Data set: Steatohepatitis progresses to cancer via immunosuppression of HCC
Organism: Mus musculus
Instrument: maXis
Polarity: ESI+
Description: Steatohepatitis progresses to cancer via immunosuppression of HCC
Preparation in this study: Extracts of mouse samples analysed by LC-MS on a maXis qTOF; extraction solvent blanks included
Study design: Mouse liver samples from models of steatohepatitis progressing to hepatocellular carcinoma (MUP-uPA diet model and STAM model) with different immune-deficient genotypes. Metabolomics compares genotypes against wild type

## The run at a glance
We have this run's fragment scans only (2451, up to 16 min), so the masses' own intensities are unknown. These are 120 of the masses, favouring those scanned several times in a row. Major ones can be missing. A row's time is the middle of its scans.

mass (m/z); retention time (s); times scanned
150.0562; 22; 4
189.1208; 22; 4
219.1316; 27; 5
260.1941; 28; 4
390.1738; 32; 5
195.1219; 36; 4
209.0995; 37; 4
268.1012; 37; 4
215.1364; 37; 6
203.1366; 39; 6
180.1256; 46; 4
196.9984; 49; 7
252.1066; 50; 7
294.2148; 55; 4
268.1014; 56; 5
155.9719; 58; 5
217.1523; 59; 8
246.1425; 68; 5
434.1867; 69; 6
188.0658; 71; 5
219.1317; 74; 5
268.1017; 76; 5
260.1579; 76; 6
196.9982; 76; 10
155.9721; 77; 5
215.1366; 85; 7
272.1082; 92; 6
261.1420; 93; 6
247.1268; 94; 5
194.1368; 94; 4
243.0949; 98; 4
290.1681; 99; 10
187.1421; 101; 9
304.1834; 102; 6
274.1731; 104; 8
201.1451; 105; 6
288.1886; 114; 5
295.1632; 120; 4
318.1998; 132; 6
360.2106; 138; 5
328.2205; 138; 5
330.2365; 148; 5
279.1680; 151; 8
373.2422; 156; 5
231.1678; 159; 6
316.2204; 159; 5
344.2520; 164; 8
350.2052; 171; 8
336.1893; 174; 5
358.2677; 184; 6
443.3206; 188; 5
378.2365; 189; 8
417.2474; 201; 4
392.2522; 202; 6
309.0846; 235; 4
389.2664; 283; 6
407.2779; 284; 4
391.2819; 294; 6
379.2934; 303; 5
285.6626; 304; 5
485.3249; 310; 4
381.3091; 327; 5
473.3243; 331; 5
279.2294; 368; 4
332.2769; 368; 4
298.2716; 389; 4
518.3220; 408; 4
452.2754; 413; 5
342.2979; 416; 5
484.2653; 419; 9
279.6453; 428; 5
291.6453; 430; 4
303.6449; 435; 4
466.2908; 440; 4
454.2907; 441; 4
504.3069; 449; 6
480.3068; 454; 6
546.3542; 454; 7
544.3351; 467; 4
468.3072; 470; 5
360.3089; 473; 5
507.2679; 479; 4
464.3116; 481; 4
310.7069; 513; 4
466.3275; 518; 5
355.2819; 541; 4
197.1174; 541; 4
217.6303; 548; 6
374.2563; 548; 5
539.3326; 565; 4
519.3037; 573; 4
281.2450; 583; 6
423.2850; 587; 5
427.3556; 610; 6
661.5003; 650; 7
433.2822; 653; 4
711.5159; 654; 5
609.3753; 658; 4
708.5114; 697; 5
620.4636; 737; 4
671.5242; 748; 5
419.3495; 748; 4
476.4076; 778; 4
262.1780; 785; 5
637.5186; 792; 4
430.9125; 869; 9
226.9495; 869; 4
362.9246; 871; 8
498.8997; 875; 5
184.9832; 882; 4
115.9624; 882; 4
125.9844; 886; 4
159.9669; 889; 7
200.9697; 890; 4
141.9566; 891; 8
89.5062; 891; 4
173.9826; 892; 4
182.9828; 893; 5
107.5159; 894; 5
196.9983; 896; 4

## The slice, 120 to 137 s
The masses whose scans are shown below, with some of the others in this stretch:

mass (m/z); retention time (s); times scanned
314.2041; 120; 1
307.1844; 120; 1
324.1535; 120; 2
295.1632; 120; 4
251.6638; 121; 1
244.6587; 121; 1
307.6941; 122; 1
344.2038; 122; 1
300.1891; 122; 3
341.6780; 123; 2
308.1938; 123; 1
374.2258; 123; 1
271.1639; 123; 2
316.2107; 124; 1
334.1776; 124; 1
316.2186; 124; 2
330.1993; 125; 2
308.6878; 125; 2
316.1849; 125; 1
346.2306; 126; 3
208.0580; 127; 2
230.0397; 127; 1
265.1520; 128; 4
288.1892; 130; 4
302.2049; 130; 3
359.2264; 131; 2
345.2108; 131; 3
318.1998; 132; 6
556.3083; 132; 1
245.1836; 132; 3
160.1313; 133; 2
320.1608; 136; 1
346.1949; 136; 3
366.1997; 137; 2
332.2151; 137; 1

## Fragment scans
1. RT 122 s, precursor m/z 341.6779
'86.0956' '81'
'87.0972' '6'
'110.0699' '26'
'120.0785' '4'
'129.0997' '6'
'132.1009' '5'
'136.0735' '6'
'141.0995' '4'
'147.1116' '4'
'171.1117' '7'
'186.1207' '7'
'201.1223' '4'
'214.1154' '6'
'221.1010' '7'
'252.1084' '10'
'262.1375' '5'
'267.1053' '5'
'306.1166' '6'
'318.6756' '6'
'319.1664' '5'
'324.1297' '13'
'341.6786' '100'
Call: Small ions: 86.0956 C5H12N+.

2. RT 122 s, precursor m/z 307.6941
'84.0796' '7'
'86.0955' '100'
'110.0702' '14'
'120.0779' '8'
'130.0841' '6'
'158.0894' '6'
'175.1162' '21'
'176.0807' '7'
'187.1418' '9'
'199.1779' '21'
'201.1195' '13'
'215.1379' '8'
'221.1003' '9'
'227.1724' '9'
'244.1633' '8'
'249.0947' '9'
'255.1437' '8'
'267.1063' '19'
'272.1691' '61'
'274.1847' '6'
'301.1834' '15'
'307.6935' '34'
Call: Small ions: 86.0955 C5H12N+, 84.0796 C5H10N+.

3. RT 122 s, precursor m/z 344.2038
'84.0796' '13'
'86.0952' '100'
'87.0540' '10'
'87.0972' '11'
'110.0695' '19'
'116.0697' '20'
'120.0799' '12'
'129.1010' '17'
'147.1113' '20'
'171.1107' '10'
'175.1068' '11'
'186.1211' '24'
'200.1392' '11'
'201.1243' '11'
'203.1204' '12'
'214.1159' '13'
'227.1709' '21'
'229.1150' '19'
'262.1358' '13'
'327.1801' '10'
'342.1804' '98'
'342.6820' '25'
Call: Small ions: 147.1113 C6H15N2O2+, 116.0697 C5H10NO2+, 87.0540 C3H7N2O+, 86.0952 C5H12N+, 84.0796 C5H10N+.

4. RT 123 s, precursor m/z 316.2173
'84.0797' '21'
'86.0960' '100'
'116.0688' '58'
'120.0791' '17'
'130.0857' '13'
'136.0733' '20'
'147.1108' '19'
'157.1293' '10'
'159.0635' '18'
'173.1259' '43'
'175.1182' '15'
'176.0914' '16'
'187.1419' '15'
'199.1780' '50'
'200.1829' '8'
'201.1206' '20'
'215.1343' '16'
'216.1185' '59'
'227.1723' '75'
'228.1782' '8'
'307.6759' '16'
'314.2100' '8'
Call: Small ions: 116.0688 C5H10NO2+, 86.0960 C5H12N+, 84.0797 C5H10N+.

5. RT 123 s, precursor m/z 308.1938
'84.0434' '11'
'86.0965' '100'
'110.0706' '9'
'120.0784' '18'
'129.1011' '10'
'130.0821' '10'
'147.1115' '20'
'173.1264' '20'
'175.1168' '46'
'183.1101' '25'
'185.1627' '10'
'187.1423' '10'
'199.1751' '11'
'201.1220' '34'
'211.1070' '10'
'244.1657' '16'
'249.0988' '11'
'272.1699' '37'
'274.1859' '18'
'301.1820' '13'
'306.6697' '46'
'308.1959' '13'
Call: Ion C16H26N3O3+, likely [M+H]+ of C16H25N3O3; structure open. A better scan would help confirm this.
Peak assignments: 308.1959: C16H26N3O3+ (precursor); 244.1657: C11H22N3O3+ (loss of C5H4); 211.1070: C10H15N2O3+ (loss of C6H11N); 201.1220: C9H17N2O3+; 187.1423: C9H19N2O2+; 185.1627: C10H21N2O+; 173.1264: C8H17N2O2+; 147.1115: C6H15N2O2+; 129.1011: C6H13N2O+; 110.0706: C5H8N3+; 86.0965: C5H12N+; 84.0434: C4H6NO+

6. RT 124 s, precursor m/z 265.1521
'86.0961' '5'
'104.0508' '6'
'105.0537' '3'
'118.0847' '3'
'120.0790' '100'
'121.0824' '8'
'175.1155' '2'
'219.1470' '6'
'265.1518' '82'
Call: Ion C14H21N2O3+, likely [M+H]+ of C14H20N2O3; structure open.
Ranked candidates for C14H20N2O3 [M+H]+: Phenylalanylvaline, CC(C)C(NC(=O)C(N)Cc1ccccc1)C(=O)O, p=20%; not listed, p=80%
Peak assignments: 265.1518: C14H21N2O3+ (precursor); 219.1470: C13H19N2O+ (loss of CH2O2); 120.0790: C8H10N+; 104.0508: C7H6N+; 86.0961: C5H12N+

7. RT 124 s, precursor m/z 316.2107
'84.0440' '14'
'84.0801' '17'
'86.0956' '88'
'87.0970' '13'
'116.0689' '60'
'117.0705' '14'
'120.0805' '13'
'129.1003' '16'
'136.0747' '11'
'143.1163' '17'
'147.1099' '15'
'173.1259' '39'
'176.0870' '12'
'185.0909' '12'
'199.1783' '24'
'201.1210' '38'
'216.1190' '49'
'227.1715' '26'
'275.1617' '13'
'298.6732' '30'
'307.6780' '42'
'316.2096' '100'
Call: Best ion formula, uncertain: C16H30NO5+. A better scan would help confirm this.

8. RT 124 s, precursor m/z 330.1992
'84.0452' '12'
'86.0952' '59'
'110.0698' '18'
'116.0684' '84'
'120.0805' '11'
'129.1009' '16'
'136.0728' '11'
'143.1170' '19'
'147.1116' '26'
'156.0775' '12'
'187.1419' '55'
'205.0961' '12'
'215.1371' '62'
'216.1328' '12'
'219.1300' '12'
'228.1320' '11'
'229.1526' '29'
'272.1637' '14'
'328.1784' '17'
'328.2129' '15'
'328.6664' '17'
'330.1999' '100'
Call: Ion C15H28N3O5+, likely [M+H]+ of C15H27N3O5; structure open. Class: Carboxylic acids and derivatives. A better scan would help confirm this.
Ranked candidates for C15H27N3O5 [M+H]+: Thr-Leu-Pro, CC(C)CC(NC(=O)C(N)C(C)O)C(=O)N1CCCC1C(=O)O, p=7%; Thr-Ile-Pro, CCC(C)C(NC(=O)C(N)C(C)O)C(=O)N1CCCC1C(=O)O, p=5%; not listed, p=88%
Peak assignments: 330.1999: C15H28N3O5+ (precursor); 229.1526: C11H21N2O3+; 228.1320: C10H18N3O3+; 216.1328: C9H18N3O3+; 215.1371: C10H19N2O3+; 187.1419: C9H19N2O2+; 156.0775: C6H10N3O2+; 147.1116: C6H15N2O2+; 143.1170: C7H15N2O+; 129.1009: C6H13N2O+; 120.0805: C8H10N+; 110.0698: C5H8N3+; 86.0952: C5H12N+; 84.0452: C4H6NO+

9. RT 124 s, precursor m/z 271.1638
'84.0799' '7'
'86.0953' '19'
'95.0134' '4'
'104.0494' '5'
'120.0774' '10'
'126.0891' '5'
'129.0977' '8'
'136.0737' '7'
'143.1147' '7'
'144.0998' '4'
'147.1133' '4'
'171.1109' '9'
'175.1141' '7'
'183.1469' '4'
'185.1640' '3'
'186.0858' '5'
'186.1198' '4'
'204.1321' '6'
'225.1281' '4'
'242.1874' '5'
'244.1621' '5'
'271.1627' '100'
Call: Best ion formula, uncertain: C13H23N2O4+. This ion alone may not settle the call.
Peak assignments: 271.1627: C13H23N2O4+ (precursor); 185.1640: C10H21N2O+ (loss of C3H2O3); 171.1109: C8H15N2O2+; 147.1133: C6H15N2O2+; 104.0494: C7H6N+; 95.0134: C5H3O2+; 86.0953: C5H12N+; 84.0799: C5H10N+

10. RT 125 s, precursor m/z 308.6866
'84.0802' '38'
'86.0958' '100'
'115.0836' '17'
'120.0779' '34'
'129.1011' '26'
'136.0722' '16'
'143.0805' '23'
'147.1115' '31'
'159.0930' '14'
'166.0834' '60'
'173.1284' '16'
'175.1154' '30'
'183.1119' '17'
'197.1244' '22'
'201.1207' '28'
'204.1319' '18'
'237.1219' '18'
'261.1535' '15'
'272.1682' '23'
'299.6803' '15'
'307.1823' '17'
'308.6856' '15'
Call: Small ions: 86.0958 C5H12N+, 84.0802 C5H10N+.

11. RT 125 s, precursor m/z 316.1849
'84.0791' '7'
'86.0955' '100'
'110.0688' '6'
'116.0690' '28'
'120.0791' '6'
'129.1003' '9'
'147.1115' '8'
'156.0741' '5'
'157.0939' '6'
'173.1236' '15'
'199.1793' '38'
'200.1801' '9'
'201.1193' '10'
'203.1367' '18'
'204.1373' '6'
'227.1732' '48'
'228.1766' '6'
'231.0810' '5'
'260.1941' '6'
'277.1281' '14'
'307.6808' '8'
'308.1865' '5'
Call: Ion C14H26N3O5+, likely [M+H]+ of C14H25N3O5; structure open. A better scan would help confirm this.
Peak assignments: 260.1941: C12H26N3O3+ (loss of C2O2); 227.1732: C12H23N2O2+ (loss of C2H3NO3); 203.1367: C9H19N2O3+; 199.1793: C11H23N2O+; 147.1115: C6H15N2O2+; 120.0791: C8H10N+; 116.0690: C5H10NO2+; 86.0955: C5H12N+; 84.0791: C5H10N+

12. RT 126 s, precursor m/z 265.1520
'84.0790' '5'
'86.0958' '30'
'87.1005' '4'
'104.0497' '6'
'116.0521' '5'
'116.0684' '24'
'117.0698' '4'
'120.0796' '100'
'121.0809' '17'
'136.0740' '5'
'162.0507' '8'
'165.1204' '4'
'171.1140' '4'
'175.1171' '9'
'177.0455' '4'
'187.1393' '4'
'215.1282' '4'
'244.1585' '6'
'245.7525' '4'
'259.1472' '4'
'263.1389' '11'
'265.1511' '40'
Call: Ion C14H21N2O3+, likely [M+H]+ of C14H20N2O3; structure open. Class: Carboxylic acids and derivatives. A better scan would help confirm this.
Ranked candidates for C14H20N2O3 [M+H]+: 2-(5-aminopentanoylamino)-3-phenylpropanoic acid, NCCCCC(=O)NC(Cc1ccccc1)C(=O)O, p=31%; 2-(4-aminopentanoylamino)-3-phenylpropanoic acid, CC(N)CCC(=O)NC(Cc1ccccc1)C(=O)O, p=6%; Valylphenylalanine, CC(C)C(N)C(=O)NC(Cc1ccccc1)C(=O)O, p=3%; not listed, p=60%
Peak assignments: 171.1140: C8H15N2O2+ (loss of C6H6O); 136.0740: C8H10NO+; 120.0796: C8H10N+; 104.0497: C7H6N+; 86.0958: C5H12N+; 84.0790: C5H10N+

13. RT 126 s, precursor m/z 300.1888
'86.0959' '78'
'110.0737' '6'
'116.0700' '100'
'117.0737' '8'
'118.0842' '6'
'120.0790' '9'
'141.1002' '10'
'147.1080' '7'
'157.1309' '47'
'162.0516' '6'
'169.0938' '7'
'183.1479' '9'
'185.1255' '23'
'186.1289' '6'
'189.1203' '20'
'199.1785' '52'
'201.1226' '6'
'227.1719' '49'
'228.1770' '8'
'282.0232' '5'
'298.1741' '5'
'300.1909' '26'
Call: Ion C14H26N3O4+, likely [M+H]+ of C14H25N3O4; structure open. A better scan would help confirm this.
Ranked candidates for C14H25N3O4 [M+H]+: Leu-Ala-Pro, CC(C)CC(N)C(=O)NC(C)C(=O)N1CCCC1C(=O)O, p=15%; Ala-Leu-Pro, CC(C)CC(NC(=O)C(C)N)C(=O)N1CCCC1C(=O)O, p=12%; Ile-Ala-Pro, CCC(C)C(N)C(=O)NC(C)C(=O)N1CCCC1C(=O)O, p=11%; Ala-Ile-Pro, CCC(C)C(NC(=O)C(C)N)C(=O)N1CCCC1C(=O)O, p=8%; not listed, p=54%
Peak assignments: 300.1909: C14H26N3O4+ (precursor); 201.1226: C9H17N2O3+ (loss of C5H9NO); 199.1785: C11H23N2O+; 183.1479: C10H19N2O+; 162.0516: C4H8N3O4+; 120.0790: C8H10N+; 116.0700: C5H10NO2+; 86.0959: C5H12N+

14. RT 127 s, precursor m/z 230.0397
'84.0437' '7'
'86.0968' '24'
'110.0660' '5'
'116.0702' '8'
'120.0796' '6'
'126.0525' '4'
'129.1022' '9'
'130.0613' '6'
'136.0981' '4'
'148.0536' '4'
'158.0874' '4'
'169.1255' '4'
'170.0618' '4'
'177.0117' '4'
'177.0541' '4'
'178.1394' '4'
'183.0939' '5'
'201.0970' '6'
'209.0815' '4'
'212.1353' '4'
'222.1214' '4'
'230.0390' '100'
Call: No annotation.

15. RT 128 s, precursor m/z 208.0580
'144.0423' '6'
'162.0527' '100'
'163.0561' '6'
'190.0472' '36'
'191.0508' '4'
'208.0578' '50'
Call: Best ion formula, uncertain: C10H10NO4+. A better scan would help confirm this.

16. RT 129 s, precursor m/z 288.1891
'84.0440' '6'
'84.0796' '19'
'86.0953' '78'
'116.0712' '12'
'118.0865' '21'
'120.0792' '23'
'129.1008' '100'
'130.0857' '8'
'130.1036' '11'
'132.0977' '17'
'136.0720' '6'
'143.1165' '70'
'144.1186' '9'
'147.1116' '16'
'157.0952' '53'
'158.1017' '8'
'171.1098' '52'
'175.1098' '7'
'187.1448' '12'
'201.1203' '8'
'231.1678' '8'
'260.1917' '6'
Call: Ion C13H26N3O4+, likely [M+H]+ of C13H25N3O4; structure open.
Ranked candidates for C13H25N3O4 [M+H]+: Gly-Val-Leu, CC(C)CC(NC(=O)C(NC(=O)CN)C(C)C)C(=O)O, p=16%; Gly-Leu-Val, CC(C)CC(NC(=O)CN)C(=O)NC(C(=O)O)C(C)C, p=11%; Gly-Val-Ile, CCC(C)C(NC(=O)C(NC(=O)CN)C(C)C)C(=O)O, p=9%; Gly-Ile-Val, CCC(C)C(NC(=O)CN)C(=O)NC(C(=O)O)C(C)C, p=7%; not listed, p=57%
Peak assignments: 231.1678: C11H23N2O3+ (loss of C2H3NO); 187.1448: C9H19N2O2+; 147.1116: C6H15N2O2+; 143.1165: C7H15N2O+; 136.0720: C3H10N3O3+; 130.0857: C6H12NO2+; 129.1008: C6H13N2O+; 120.0792: C8H10N+; 118.0865: C5H12NO2+; 116.0712: C5H10NO2+; 86.0953: C5H12N+; 84.0796: C5H10N+; 84.0440: C4H6NO+

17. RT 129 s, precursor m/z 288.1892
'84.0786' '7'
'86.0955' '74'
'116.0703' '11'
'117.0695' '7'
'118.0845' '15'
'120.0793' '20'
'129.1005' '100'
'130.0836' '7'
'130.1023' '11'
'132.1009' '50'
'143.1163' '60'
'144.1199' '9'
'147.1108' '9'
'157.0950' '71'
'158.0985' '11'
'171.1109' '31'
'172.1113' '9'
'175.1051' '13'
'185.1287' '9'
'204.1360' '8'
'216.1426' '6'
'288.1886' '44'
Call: Ion C13H26N3O4+, likely [M+H]+ of C13H25N3O4; structure open.
Ranked candidates for C13H25N3O4 [M+H]+: Gly-Val-Leu, CC(C)CC(NC(=O)C(NC(=O)CN)C(C)C)C(=O)O, p=16%; Gly-Leu-Val, CC(C)CC(NC(=O)CN)C(=O)NC(C(=O)O)C(C)C, p=11%; Gly-Val-Ile, CCC(C)C(NC(=O)C(NC(=O)CN)C(C)C)C(=O)O, p=9%; Gly-Ile-Val, CCC(C)C(NC(=O)CN)C(=O)NC(C(=O)O)C(C)C, p=7%; not listed, p=57%
Peak assignments: 288.1886: C13H26N3O4+ (precursor); 185.1287: C9H17N2O2+; 171.1109: C8H15N2O2+; 143.1163: C7H15N2O+; 132.1009: C6H14NO2+; 129.1005: C6H13N2O+; 120.0793: C8H10N+; 118.0845: C5H12NO2+; 117.0695: C9H9+; 116.0703: C5H10NO2+; 86.0955: C5H12N+

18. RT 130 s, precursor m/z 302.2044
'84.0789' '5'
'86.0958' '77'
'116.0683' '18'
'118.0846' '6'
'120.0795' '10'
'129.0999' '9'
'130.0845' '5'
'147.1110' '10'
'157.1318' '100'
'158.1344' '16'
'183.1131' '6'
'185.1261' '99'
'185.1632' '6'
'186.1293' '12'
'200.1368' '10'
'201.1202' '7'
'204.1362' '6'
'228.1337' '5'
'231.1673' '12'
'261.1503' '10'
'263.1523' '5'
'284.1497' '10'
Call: [M+H]+ of C14H27N3O4; a weak lead is Ala-Ile-Val, CCC(C)C(NC(=O)C(C)N)C(=O)NC(C(=O)O)C(C)C or something close to it.
Peak assignments: 228.1337: C10H18N3O3+ (loss of C4H10O); 185.1632: C10H21N2O+; 183.1131: C9H15N2O2+; 157.1318: C8H17N2O+; 147.1110: C6H15N2O2+; 130.0845: C6H12NO2+; 120.0795: C8H10N+; 118.0846: C5H12NO2+; 86.0958: C5H12N+

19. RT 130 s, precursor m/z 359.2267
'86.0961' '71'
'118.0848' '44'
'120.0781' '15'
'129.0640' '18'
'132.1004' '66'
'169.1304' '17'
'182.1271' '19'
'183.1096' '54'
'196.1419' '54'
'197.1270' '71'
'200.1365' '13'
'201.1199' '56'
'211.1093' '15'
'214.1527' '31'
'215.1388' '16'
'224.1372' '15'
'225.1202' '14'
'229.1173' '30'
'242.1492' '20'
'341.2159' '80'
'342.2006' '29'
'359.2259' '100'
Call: Ion C16H31N4O5+, likely [M+H]+ of C16H30N4O5; structure open.
Peak assignments: 359.2259: C16H31N4O5+ (precursor); 342.2006: C16H28N3O5+ (loss of NH3); 341.2159: C16H29N4O4+ (loss of H2O); 242.1492: C11H20N3O3+; 229.1173: C10H17N2O4+; 225.1202: C6H17N4O5+; 224.1372: C11H18N3O2+; 215.1388: C10H19N2O3+; 214.1527: C10H20N3O2+; 197.1270: C10H17N2O2+; 183.1096: C4H15N4O4+; 182.1271: C9H16N3O+; 129.0640: C5H9N2O2+; 86.0961: C5H12N+

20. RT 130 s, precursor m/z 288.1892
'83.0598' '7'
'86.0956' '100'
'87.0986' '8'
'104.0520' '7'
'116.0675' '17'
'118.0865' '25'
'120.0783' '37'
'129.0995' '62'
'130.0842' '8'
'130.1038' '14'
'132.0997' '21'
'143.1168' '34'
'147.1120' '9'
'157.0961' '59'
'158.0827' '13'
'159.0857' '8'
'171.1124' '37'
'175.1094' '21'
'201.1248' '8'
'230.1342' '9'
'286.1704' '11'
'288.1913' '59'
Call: Ion C13H26N3O4+, likely [M+H]+ of C13H25N3O4; structure open.
Ranked candidates for C13H25N3O4 [M+H]+: Gly-Val-Leu, CC(C)CC(NC(=O)C(NC(=O)CN)C(C)C)C(=O)O, p=16%; Gly-Leu-Val, CC(C)CC(NC(=O)CN)C(=O)NC(C(=O)O)C(C)C, p=11%; Gly-Val-Ile, CCC(C)C(NC(=O)C(NC(=O)CN)C(C)C)C(=O)O, p=9%; Gly-Ile-Val, CCC(C)C(NC(=O)CN)C(=O)NC(C(=O)O)C(C)C, p=7%; not listed, p=57%
Peak assignments: 288.1913: C13H26N3O4+ (precursor); 201.1248: C9H17N2O3+ (loss of C4H9NO); 171.1124: C8H15N2O2+; 158.0827: C7H12NO3+; 157.0961: C7H13N2O2+; 147.1120: C6H15N2O2+; 143.1168: C7H15N2O+; 118.0865: C5H12NO2+; 86.0956: C5H12N+; 83.0598: C4H7N2+

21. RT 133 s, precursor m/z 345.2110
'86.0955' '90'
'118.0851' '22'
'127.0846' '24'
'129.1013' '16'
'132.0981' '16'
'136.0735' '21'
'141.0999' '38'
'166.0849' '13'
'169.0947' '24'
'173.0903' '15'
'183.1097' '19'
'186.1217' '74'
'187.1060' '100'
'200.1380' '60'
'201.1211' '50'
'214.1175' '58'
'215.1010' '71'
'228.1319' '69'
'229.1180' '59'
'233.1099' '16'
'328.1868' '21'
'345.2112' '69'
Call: Ion C15H29N4O5+, likely [M+H]+ of C15H28N4O5; structure open.
Peak assignments: 345.2112: C15H29N4O5+ (precursor); 328.1868: C15H26N3O5+ (loss of NH3); 229.1180: C10H17N2O4+; 228.1319: C10H18N3O3+; 215.1010: C9H15N2O4+; 214.1175: C9H16N3O3+; 201.1211: C9H17N2O3+; 200.1380: C9H18N3O2+; 187.1060: C8H15N2O3+; 186.1217: C8H16N3O2+; 183.1097: C4H15N4O4+; 173.0903: C7H13N2O3+; 129.1013: C6H13N2O+; 118.0851: C5H12NO2+; 86.0955: C5H12N+

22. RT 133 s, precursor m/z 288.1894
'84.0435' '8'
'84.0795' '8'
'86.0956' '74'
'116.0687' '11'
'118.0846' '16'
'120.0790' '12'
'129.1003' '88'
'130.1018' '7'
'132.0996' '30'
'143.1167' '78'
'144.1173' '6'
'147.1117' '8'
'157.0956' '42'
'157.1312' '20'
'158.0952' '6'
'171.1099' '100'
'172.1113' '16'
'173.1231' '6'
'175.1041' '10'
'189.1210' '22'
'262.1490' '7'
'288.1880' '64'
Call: Best ion formula, uncertain: C13H26N3O4+. A better scan would help confirm this.

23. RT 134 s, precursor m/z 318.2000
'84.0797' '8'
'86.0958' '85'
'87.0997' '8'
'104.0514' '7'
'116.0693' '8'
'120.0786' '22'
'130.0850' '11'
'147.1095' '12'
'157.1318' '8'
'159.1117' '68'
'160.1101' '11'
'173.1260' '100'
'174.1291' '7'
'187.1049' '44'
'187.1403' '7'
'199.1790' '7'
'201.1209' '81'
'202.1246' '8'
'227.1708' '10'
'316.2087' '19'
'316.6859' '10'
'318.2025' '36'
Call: The ion is C14H28N3O5+. A better scan would help confirm this. Some main peaks are unassigned, so the spectrum may be mixed.

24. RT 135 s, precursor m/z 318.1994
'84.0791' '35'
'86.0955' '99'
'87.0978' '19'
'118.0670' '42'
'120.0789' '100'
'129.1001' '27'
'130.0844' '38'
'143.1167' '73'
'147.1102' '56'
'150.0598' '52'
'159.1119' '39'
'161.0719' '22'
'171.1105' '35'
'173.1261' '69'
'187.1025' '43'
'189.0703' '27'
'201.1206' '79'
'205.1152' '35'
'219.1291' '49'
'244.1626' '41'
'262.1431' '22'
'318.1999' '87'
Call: Best ion formula, uncertain: C14H28N3O5+. A better scan would help confirm this.

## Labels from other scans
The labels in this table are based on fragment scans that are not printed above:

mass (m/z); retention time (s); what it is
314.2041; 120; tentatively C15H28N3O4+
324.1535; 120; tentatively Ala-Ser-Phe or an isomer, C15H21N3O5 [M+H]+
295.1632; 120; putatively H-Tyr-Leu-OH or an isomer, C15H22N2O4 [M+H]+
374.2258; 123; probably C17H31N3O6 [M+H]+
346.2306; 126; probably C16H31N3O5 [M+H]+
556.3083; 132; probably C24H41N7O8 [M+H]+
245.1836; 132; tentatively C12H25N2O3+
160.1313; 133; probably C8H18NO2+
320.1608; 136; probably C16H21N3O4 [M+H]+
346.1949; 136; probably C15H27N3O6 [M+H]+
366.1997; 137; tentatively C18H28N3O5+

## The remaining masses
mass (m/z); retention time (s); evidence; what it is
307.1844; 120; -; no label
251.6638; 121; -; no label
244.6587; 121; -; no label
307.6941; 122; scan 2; no label
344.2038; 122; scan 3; no label
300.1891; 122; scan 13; probably C14H25N3O4 [M+H]+
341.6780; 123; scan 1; no label
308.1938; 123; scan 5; probably C16H25N3O3 [M+H]+
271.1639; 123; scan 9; tentatively C13H23N2O4+
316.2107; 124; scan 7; tentatively C16H30NO5+
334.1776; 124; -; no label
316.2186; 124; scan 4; no label
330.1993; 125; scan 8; probably C15H27N3O5 [M+H]+
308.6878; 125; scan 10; no label
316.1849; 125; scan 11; probably C14H25N3O5 [M+H]+
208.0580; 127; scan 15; tentatively C10H10NO4+
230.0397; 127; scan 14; no label
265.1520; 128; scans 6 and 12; probably C14H20N2O3 [M+H]+
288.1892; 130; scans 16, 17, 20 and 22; probably C13H25N3O4 [M+H]+
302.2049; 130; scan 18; tentatively Ala-Ile-Val or an isomer, C14H27N3O4 [M+H]+
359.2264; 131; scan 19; probably C16H30N4O5 [M+H]+
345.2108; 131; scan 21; probably C15H28N4O5 [M+H]+
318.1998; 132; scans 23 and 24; probably C14H28N3O5+ (the spectrum may be mixed)
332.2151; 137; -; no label